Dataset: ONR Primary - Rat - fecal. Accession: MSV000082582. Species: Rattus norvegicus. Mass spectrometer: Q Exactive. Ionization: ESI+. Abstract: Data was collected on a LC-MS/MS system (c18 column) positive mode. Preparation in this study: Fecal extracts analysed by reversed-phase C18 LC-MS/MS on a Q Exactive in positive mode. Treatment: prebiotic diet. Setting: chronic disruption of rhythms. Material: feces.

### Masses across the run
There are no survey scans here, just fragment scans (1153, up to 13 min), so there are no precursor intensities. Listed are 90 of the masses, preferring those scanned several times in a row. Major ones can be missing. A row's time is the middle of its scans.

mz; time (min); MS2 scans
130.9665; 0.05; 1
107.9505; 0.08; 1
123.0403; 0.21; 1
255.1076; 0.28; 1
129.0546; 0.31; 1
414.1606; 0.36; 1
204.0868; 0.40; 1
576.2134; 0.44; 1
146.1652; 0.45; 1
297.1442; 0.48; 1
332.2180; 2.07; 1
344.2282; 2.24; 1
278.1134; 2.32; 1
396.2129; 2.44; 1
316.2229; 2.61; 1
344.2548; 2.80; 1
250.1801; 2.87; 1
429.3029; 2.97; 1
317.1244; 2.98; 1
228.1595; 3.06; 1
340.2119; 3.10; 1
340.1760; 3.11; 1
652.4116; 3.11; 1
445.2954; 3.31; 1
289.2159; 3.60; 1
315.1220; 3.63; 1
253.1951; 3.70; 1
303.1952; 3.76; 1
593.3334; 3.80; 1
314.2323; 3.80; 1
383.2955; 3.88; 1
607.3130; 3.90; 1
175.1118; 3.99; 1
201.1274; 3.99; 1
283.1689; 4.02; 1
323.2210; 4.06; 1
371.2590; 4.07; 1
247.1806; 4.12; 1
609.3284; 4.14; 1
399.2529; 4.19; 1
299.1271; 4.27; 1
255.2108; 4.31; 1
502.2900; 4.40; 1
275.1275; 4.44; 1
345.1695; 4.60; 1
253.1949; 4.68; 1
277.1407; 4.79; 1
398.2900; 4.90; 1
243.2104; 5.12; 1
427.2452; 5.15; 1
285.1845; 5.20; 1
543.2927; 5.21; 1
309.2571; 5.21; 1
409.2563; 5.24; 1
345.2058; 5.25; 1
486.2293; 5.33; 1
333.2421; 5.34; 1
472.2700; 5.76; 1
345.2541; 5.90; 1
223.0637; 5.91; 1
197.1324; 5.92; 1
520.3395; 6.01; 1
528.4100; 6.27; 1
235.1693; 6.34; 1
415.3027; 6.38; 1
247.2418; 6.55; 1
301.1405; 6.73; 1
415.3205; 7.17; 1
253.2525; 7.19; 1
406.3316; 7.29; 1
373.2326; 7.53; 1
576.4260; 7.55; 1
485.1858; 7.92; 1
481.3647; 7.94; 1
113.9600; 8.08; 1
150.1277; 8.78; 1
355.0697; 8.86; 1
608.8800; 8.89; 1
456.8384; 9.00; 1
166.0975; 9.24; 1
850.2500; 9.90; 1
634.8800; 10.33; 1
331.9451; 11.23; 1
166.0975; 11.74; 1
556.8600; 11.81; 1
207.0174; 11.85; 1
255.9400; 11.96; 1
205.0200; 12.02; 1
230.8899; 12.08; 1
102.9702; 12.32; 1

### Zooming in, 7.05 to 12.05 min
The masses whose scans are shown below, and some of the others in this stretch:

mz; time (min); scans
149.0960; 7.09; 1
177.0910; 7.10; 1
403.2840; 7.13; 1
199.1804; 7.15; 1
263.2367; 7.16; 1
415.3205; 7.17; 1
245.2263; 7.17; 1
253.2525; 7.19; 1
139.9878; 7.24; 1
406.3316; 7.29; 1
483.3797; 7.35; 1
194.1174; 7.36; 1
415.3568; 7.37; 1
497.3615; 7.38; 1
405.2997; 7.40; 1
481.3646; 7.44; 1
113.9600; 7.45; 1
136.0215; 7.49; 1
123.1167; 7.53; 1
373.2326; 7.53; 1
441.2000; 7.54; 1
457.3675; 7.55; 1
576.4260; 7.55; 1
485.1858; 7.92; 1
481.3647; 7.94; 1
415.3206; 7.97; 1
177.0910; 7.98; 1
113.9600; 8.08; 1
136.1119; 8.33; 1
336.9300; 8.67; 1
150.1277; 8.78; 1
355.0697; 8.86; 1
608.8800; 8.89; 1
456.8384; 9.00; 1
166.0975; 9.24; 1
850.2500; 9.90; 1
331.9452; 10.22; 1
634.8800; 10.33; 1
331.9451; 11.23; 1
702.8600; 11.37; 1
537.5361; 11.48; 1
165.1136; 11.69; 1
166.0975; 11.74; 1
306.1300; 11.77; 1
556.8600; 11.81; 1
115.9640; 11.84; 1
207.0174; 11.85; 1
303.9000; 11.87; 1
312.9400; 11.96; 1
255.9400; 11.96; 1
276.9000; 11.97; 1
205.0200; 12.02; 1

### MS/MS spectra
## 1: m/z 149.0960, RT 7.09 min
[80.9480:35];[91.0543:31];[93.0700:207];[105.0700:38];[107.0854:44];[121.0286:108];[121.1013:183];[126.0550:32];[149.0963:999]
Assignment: Ion formula C10H13O+; adduct and structure open.
Peak formulas, by exact mass:
  91.0543 C7H7+ (C3H6O lost)
  93.0700 C7H9+ (C3H4O lost)
  105.0700 C8H9+ (C2H4O lost)
  107.0854 C8H11+ (C2H2O lost)
  121.1013 C9H13+ (CO lost)
  149.0963 C10H13O+ precursor
Chance of each structure for C10H12O [M+H]+:
  Mesitaldehyde, Cc1cc(C)c(C=O)c(C)c1: 0.05
  Cuminaldehyde, CC(C)c1ccc(C=O)cc1: 0.03
  2,4,5-trimethylbenzaldehyde, Cc1cc(C)c(C=O)cc1C: 0.03
  none of these: 0.89

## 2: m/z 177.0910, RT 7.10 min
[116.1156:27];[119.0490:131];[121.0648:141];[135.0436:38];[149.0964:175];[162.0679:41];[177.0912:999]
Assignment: Ion formula C11H13O2+; adduct and structure open.
Peak formulas, by exact mass:
  119.0490 C8H7O+ (C3H6O lost)
  121.0648 C8H9O+ (C3H4O lost)
  135.0436 C8H7O2+ (C3H6 lost)
  149.0964 C10H13O+ (CO lost)
  162.0679 C10H10O2+•
  177.0912 C11H13O2+ precursor

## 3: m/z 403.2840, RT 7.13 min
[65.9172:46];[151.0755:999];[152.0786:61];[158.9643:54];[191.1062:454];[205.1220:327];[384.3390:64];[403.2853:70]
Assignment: Ion formula C25H39O4+; adduct and structure open.
Peak formulas, by exact mass:
  151.0755 C9H11O2+
  191.1062 C12H15O2+
  205.1220 C13H17O2+
  403.2853 C25H39O4+ precursor

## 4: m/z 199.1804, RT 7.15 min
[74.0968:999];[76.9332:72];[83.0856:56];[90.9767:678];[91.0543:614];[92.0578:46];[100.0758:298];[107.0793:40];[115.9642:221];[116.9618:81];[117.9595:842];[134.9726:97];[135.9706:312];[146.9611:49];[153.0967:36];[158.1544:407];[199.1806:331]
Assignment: Ion formula C11H23N2O+; adduct and structure open. Likely class: Organic carbonic acids and derivatives.
Peak formulas, by exact mass:
  74.0968 C4H12N+
  83.0856 C6H11+
  91.0543 C7H7+
  100.0758 C5H10NO+ (C6H13N lost)
  158.1544 C9H20NO+ (C2H3N lost)
  199.1806 C11H23N2O+ precursor

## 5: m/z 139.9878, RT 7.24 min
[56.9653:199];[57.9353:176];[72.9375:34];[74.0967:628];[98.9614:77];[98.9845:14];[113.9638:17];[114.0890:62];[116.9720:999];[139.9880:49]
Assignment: Likely inorganic or metal-containing ion.

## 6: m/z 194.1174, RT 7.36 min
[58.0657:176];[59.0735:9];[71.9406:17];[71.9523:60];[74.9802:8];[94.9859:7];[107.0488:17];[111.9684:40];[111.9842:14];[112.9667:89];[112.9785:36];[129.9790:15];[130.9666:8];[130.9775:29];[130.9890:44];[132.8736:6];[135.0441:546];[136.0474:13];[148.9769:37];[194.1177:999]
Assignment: C11H16NO2+; most likely C11H16NO2 as [M]+. No structure assigned.
Peak formulas, by exact mass:
  58.0657 C3H8N+
  135.0441 C8H7O2+ (C3H9N lost)
  194.1177 C11H16NO2+ precursor
Chance of each structure for C11H16NO2 [M]+:
  (4-carboxyphenyl)methyl-trimethylazanium, C[N+](C)(C)Cc1ccc(C(=O)O)cc1: 0.53
  none of these: 0.47

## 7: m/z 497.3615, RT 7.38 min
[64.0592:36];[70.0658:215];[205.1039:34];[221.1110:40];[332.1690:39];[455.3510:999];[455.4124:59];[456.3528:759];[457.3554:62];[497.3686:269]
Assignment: Losses from the precursor: C2H2O to 455.3510. Low-mass fragments fit 70.0658 C4H8N+.

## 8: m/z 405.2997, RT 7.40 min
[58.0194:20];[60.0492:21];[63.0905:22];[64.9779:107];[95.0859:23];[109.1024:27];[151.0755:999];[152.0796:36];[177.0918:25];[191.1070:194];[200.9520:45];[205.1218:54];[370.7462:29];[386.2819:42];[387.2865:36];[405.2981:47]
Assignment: Likely 11'-Carboxy-gamma-chromanol, Cc1c(O)cc2c(c1C)OC(C)(CCCC(C)CCCC(C)CCC(=O)O)CC2 or a close isomer (C25H40O4, [M+H]+). Likely class: Prenol lipids.
Peak formulas, by exact mass:
  151.0755 C9H11O2+
  191.1070 C12H15O2+
  205.1218 C13H17O2+
  405.2981 C25H41O4+ precursor

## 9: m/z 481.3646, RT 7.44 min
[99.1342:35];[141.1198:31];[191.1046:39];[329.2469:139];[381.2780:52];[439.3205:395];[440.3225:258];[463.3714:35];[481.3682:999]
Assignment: Best ion formula, uncertain: C30H50NaO3+. This scan alone may not settle the call.
Peak formulas, by exact mass:
  191.1046 C10H16NaO2+
  381.2780 C24H38NaO2+
  439.3205 C27H44NaO3+ (C3H6 lost)
  481.3682 C30H50NaO3+ precursor

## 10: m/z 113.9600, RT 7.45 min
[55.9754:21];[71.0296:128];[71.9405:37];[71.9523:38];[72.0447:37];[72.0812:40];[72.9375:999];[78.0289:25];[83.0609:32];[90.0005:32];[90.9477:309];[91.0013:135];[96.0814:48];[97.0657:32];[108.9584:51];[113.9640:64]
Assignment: Likely inorganic or metal-containing ion. This scan alone may not settle the call.

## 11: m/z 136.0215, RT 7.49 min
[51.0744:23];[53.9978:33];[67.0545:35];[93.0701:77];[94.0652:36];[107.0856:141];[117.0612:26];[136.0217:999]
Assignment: No confident match or formula.

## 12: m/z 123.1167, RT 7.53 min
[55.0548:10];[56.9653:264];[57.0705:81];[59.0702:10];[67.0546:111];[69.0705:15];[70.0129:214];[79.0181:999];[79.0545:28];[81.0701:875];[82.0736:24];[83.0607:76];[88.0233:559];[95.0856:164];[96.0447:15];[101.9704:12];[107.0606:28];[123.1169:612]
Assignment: Best ion formula, uncertain: C9H15+. Much of the strong signal is not assigned to this ion.

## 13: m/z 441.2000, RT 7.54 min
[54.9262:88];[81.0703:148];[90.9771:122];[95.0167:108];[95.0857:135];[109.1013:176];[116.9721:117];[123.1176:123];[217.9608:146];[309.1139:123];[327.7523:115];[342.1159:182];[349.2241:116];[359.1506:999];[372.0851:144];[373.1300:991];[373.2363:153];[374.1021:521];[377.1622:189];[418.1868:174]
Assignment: Low-mass fragments fit 123.1176 C9H15+, 109.1013 C8H13+, 95.0857 C7H11+, 81.0703 C6H9+.

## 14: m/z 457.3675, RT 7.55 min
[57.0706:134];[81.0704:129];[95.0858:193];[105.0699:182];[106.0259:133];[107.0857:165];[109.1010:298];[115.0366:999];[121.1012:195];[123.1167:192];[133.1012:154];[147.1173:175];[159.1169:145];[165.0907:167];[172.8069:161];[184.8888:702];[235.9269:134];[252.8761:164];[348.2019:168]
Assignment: Ion formula C30H49O3+; adduct and structure open. This scan alone may not settle the call.

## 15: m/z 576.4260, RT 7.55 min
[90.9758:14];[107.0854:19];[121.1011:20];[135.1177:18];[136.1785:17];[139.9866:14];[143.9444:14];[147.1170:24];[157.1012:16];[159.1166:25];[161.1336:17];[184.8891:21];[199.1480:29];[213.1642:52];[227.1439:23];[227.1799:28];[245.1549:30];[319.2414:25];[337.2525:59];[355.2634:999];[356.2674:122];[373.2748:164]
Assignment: Best ion formula, uncertain: C34H58NO6+.
Peak formulas, by exact mass:
  213.1642 C16H21+
  355.2634 C24H35O2+
  373.2748 C24H37O3+

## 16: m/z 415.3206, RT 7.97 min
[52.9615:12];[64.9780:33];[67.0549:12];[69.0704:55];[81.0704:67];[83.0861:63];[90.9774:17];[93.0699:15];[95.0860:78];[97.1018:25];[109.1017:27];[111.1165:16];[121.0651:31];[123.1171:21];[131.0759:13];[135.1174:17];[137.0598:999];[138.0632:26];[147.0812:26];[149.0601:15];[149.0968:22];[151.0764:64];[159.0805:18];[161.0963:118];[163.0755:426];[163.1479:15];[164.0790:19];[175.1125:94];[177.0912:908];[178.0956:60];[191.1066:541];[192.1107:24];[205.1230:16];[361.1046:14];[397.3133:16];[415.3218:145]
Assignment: Ion formula C27H43O3+; adduct and structure open. Likely class: Prenol lipids.
Peak formulas, by exact mass:
  69.0704 C5H9+
  81.0704 C6H9+
  83.0861 C6H11+
  95.0860 C7H11+
  137.0598 C8H9O2+
  151.0764 C9H11O2+
  161.0963 C11H13O+
  163.0755 C10H11O2+
  175.1125 C12H15O+
  177.0912 C11H13O2+
  191.1066 C12H15O2+
  415.3218 C27H43O3+ precursor

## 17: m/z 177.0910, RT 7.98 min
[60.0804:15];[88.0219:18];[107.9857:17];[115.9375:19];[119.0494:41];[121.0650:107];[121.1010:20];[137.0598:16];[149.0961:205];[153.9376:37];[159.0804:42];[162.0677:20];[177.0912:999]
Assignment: Ion formula C11H13O2+; adduct and structure open.
Peak formulas, by exact mass:
  119.0494 C8H7O+ (C3H6O lost)
  121.0650 C8H9O+ (C3H4O lost)
  121.1010 C9H13+ (C2O2 lost)
  137.0598 C8H9O2+ (C3H4 lost)
  149.0961 C10H13O+ (CO lost)
  159.0804 C11H11O+ (H2O lost)
  177.0912 C11H13O2+ precursor

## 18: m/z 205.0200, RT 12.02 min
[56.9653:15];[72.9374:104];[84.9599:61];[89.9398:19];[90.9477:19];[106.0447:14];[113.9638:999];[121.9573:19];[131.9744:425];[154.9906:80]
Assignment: Likely inorganic or metal-containing ion.

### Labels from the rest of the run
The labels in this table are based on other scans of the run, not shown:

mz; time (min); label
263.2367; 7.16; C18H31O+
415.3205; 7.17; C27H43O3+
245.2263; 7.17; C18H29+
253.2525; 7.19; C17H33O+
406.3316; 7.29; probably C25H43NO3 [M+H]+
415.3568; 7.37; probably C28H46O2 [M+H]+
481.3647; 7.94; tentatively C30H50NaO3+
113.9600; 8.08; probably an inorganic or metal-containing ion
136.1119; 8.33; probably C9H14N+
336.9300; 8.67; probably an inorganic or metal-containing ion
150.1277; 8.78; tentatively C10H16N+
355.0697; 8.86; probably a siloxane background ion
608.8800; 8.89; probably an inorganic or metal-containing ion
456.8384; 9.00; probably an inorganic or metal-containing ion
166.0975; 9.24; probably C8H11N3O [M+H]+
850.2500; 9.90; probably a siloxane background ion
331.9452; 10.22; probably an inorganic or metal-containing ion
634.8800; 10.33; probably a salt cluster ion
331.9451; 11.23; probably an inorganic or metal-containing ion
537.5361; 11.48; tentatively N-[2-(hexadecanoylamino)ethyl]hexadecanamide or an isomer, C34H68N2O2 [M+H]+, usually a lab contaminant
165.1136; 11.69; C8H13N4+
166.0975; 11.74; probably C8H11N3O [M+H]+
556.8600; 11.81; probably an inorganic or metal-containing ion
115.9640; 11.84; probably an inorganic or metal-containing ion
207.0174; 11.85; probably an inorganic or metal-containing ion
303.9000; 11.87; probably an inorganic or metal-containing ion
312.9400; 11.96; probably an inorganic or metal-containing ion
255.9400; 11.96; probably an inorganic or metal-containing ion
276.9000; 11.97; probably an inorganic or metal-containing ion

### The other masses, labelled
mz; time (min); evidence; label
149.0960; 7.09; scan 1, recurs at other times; C10H13O+ (perhaps background, or a peak's tail)
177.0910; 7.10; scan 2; C11H13O2+
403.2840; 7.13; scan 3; C25H39O4+
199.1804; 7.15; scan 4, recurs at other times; C11H23N2O+ (perhaps background, or a peak's tail)
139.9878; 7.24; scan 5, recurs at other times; probably an inorganic or metal-containing ion (perhaps background, or a peak's tail)
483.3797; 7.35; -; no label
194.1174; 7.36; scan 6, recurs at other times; probably C11H16NO2 [M]+ (perhaps background, or a peak's tail)
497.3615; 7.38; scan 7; no label
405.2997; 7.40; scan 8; likely 11'-Carboxy-gamma-chromanol or an isomer, C25H40O4 [M+H]+
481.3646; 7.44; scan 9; tentatively C30H50NaO3+
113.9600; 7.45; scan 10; probably an inorganic or metal-containing ion
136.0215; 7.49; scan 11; no label
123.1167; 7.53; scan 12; tentatively C9H15+ (the spectrum may be mixed)
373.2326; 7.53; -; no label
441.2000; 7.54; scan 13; no label
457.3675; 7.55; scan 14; probably C30H49O3+
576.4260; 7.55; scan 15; tentatively C34H58NO6+
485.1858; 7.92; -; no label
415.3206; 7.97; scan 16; C27H43O3+
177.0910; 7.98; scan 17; C11H13O2+
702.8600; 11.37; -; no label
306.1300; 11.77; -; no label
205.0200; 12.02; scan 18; probably an inorganic or metal-containing ion